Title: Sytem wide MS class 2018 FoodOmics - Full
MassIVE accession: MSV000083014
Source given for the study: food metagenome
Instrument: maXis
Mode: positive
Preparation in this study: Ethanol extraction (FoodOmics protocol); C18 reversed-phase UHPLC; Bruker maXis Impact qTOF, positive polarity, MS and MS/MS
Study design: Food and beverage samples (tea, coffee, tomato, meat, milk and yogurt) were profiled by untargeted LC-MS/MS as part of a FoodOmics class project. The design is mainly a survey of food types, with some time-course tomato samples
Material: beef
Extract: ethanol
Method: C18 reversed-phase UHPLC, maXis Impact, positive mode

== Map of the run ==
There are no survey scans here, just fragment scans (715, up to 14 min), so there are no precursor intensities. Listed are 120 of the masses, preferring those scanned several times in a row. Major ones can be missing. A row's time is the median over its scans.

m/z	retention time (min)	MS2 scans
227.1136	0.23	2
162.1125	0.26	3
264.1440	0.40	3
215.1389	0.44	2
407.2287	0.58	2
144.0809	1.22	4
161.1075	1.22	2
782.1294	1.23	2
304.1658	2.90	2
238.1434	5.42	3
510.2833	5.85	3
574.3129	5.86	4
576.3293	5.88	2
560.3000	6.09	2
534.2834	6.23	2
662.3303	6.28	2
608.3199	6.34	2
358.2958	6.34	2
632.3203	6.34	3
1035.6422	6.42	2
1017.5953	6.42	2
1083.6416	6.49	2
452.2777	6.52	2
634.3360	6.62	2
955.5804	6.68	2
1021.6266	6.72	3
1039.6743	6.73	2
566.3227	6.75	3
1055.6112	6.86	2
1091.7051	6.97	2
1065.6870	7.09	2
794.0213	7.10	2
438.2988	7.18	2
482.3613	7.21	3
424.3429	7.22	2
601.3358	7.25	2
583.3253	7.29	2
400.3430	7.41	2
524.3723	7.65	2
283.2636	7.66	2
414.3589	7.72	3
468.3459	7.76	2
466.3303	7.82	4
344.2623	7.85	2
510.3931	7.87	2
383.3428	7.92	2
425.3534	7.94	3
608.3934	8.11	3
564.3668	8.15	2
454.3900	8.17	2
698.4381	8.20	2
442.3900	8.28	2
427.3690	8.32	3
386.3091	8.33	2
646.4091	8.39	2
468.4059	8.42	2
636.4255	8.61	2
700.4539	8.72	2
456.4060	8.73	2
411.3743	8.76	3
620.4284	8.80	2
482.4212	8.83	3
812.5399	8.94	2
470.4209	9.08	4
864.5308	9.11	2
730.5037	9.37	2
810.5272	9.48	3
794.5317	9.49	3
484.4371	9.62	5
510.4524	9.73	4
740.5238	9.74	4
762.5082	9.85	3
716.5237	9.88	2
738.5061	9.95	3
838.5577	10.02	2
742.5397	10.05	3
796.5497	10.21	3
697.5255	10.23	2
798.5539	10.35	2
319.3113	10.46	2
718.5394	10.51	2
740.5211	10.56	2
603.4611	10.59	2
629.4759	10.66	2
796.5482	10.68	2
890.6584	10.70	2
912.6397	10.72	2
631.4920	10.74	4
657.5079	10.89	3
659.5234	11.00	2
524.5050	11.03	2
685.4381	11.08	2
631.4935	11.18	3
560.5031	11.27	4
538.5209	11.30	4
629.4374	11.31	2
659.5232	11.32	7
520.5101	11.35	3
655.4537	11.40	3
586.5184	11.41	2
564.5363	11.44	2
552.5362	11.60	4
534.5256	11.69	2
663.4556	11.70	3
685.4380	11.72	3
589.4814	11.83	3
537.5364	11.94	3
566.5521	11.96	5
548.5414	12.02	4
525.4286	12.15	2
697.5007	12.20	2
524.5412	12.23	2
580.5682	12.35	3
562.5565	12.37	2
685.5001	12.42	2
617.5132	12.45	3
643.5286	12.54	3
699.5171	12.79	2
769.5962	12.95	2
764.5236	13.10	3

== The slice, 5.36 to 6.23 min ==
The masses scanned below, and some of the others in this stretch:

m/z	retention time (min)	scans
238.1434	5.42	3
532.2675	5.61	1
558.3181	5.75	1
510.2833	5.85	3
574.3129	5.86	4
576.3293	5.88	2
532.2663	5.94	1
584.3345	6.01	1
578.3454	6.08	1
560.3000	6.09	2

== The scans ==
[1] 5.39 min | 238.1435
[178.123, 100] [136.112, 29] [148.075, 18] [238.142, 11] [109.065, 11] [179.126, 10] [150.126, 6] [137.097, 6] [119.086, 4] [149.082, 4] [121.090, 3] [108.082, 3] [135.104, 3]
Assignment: Likely formula C13H19NO3 ([M+H]+, ion C13H20NO3+).
Peak assignments:
- m/z 238.142 C13H20NO3+ (precursor)
- m/z 178.123 C11H16NO+ (C2H4O2 lost)
- m/z 148.075 C9H10NO+ (C4H10O2 lost)
- m/z 137.097 C9H13O+
- m/z 136.112 C9H14N+
- m/z 119.086 C9H11+
- m/z 109.065 C7H9O+

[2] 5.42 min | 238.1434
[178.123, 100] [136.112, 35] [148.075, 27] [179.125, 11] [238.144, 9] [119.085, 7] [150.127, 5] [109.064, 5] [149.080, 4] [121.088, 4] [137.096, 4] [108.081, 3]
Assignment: Likely formula C13H19NO3 ([M+H]+, ion C13H20NO3+).
Peak assignments:
- m/z 238.144 C13H20NO3+ (precursor)
- m/z 178.123 C11H16NO+ (C2H4O2 lost)
- m/z 148.075 C9H10NO+ (C4H10O2 lost)
- m/z 136.112 C9H14N+
- m/z 119.085 C9H11+
- m/z 109.064 C7H9O+

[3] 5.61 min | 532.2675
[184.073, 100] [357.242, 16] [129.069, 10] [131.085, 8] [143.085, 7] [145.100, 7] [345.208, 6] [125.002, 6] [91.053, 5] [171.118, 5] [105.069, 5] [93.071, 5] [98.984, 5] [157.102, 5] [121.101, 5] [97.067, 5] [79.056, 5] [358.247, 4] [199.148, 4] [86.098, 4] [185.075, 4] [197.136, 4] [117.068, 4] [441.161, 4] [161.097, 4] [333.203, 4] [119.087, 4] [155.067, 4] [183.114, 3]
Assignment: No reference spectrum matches. No confident formula. Low-mass fragments fit 171.118 C13H15+, 157.102 C12H13+, 143.085 C11H11+, 121.101 C9H13+, 93.071 C7H9+.

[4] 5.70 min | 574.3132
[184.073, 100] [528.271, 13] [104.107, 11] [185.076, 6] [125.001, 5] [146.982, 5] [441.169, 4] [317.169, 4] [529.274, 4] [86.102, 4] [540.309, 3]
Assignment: Likely formula C28H48NO9P ([M+H]+, ion C28H49NO9P+).
Peak assignments:
- m/z 528.271 C26H43NO8P+ (C2H6O lost)
- m/z 104.107 C5H14NO+

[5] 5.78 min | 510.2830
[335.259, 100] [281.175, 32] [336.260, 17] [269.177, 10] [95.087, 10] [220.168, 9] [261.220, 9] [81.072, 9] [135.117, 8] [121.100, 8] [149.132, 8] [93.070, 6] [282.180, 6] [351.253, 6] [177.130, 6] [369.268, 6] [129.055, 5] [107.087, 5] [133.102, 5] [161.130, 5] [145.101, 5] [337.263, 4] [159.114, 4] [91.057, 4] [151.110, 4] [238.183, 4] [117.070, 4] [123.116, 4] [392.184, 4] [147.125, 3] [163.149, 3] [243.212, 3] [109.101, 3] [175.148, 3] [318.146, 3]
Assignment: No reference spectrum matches. No confident formula. Low-mass fragments fit 135.117 C10H15+, 133.102 C10H13+, 93.070 C7H9+.

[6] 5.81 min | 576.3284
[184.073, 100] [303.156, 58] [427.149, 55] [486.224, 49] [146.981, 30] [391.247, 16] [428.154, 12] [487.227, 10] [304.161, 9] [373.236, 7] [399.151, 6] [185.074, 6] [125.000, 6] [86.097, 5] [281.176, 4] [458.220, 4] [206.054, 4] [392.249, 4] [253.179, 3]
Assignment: Likely formula C28H50NO9P ([M+H]+, ion C28H51NO9P+). This scan alone may not settle the call.
Peak assignments:
- m/z 373.236 C16H38O7P+
- m/z 303.156 C11H28O7P+
- m/z 281.176 C16H25O4+
- m/z 146.981 C3HNO6+•
- m/z 125.000 C2H6O4P+
- m/z 86.097 C5H12N+

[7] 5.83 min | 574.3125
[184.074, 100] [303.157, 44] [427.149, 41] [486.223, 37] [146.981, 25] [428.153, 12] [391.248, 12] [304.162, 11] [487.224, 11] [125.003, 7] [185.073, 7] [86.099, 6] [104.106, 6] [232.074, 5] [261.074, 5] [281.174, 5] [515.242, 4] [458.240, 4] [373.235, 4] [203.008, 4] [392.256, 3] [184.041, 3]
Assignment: Ion formula probably C26H50NNaO9P+.
Peak assignments:
- m/z 486.223 C21H38NNaO8P+ (C5H12O lost)
- m/z 281.174 C14H26NaO4+
- m/z 146.981 C2H5NaO4P+

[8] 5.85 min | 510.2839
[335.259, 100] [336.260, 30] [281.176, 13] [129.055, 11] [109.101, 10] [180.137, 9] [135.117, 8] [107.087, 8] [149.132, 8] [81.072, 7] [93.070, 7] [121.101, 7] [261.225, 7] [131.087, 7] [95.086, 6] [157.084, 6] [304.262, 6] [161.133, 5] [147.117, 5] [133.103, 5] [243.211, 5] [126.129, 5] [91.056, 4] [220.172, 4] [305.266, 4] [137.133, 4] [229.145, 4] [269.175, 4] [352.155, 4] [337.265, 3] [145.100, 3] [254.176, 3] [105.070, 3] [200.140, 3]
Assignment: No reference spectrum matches. No confident formula. Low-mass fragments fit 135.117 C10H15+, 121.101 C9H13+, 109.101 C8H13+, 95.086 C7H11+, 93.070 C7H9+.

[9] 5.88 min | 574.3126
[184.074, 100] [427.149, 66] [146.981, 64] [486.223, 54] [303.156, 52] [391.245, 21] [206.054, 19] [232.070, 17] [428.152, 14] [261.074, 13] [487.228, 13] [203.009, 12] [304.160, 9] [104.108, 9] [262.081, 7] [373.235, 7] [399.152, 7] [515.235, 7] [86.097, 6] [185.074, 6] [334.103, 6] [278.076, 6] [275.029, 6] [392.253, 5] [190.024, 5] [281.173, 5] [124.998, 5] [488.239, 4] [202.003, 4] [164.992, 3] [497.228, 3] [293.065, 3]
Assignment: Ion formula probably C26H50NNaO9P+.
Peak assignments:
- m/z 488.239 C21H40NNaO8P+ (C5H10O lost)
- m/z 486.223 C21H38NNaO8P+ (C5H12O lost)
- m/z 392.253 C17H40NNaO5P+
- m/z 391.245 C21H36NaO5+
- m/z 334.103 C11H22NNaO7P+
- m/z 281.173 C14H26NaO4+
- m/z 275.029 C8H13NaO7P+
- m/z 262.081 C8H18NNaO5P+
- m/z 203.009 C5H9NaO5P+
- m/z 190.024 C4H10NNaO4P+
- m/z 146.981 C2H5NaO4P+
- m/z 86.097 C5H12N+

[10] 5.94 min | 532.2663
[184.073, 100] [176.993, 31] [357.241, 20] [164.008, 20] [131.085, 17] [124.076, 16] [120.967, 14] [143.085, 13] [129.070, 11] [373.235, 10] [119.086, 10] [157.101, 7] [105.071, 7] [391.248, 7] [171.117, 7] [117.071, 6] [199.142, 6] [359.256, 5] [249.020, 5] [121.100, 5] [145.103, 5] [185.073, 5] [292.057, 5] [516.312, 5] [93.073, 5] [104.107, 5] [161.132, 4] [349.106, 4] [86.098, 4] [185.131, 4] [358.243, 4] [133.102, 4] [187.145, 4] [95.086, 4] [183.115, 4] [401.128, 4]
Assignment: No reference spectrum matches. No confident formula. Low-mass fragments fit 171.117 C13H15+, 131.085 C10H11+, 129.070 C10H9+, 119.086 C9H11+, 117.071 C9H9+.

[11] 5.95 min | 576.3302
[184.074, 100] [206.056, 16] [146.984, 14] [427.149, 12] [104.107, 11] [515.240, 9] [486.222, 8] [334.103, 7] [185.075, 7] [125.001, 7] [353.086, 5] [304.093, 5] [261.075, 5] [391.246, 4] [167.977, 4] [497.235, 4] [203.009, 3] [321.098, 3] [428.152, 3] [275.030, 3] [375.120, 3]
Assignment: Ion formula probably C28H51NO9P+.
Peak assignments:
- m/z 261.075 C7H18O8P+
- m/z 146.984 C4H4O4P+
- m/z 125.001 C2H6O4P+
- m/z 104.107 C5H14NO+

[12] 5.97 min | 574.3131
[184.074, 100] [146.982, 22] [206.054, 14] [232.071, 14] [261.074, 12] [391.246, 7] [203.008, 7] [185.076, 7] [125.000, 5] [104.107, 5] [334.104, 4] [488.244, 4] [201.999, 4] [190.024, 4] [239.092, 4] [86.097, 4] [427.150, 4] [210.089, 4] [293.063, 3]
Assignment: Ion formula probably C26H50NNaO9P+. This ion alone may not settle the call.
Peak assignments:
- m/z 391.246 C21H36NaO5+
- m/z 232.071 C7H16NNaO4P+
- m/z 203.008 C5H9NaO5P+
- m/z 190.024 C4H10NNaO4P+
- m/z 146.982 C2H5NaO4P+
- m/z 104.107 C5H14NO+

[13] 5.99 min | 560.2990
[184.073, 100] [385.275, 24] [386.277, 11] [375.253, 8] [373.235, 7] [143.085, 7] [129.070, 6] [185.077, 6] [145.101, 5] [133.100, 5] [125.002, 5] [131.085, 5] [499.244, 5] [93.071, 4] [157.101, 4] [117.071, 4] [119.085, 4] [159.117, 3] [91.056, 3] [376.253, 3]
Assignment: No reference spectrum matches. No confident formula. Low-mass fragments fit 145.101 C11H13+, 143.085 C11H11+, 129.070 C10H9+.

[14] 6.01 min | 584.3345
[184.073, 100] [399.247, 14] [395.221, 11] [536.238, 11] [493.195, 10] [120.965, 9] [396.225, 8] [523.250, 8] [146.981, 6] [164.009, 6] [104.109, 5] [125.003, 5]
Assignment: Ion formula probably C30H51NO8P+. Class: Glycerophospholipids.
Peak assignments:
- m/z 395.221 C18H36O7P+

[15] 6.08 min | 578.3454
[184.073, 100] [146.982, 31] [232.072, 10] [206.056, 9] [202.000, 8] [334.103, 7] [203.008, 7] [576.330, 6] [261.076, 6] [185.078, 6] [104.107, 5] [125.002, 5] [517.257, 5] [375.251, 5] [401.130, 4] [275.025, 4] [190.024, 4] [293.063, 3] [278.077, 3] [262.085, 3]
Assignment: Likely formula C28H52NO9P ([M+H]+, ion C28H53NO9P+).
Peak assignments:
- m/z 261.076 C14H13O5+
- m/z 104.107 C5H14NO+

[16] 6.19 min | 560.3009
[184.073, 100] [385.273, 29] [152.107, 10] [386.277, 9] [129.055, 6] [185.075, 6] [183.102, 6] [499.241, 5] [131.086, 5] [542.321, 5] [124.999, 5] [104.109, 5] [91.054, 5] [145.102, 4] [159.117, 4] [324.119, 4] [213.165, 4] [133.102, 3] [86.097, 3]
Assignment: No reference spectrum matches. Formula candidates: C26H46N3O8S+, score 0.10. Low-mass fragments fit 131.086 C10H11+, 129.055 C6H9O3+.

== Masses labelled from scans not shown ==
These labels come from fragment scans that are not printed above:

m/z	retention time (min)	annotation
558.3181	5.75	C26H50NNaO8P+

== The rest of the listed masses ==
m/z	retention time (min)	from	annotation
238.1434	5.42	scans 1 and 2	probably C13H19NO3 [M+H]+
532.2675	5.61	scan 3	unknown
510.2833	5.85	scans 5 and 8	unknown
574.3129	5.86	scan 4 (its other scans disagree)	probably C28H48NO9P [M+H]+
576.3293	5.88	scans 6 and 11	probably C28H50NO9P [M+H]+
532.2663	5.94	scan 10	unknown
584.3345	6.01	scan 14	tentatively C30H51NO8P+
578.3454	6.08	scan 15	probably C28H52NO9P [M+H]+
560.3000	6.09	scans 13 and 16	unknown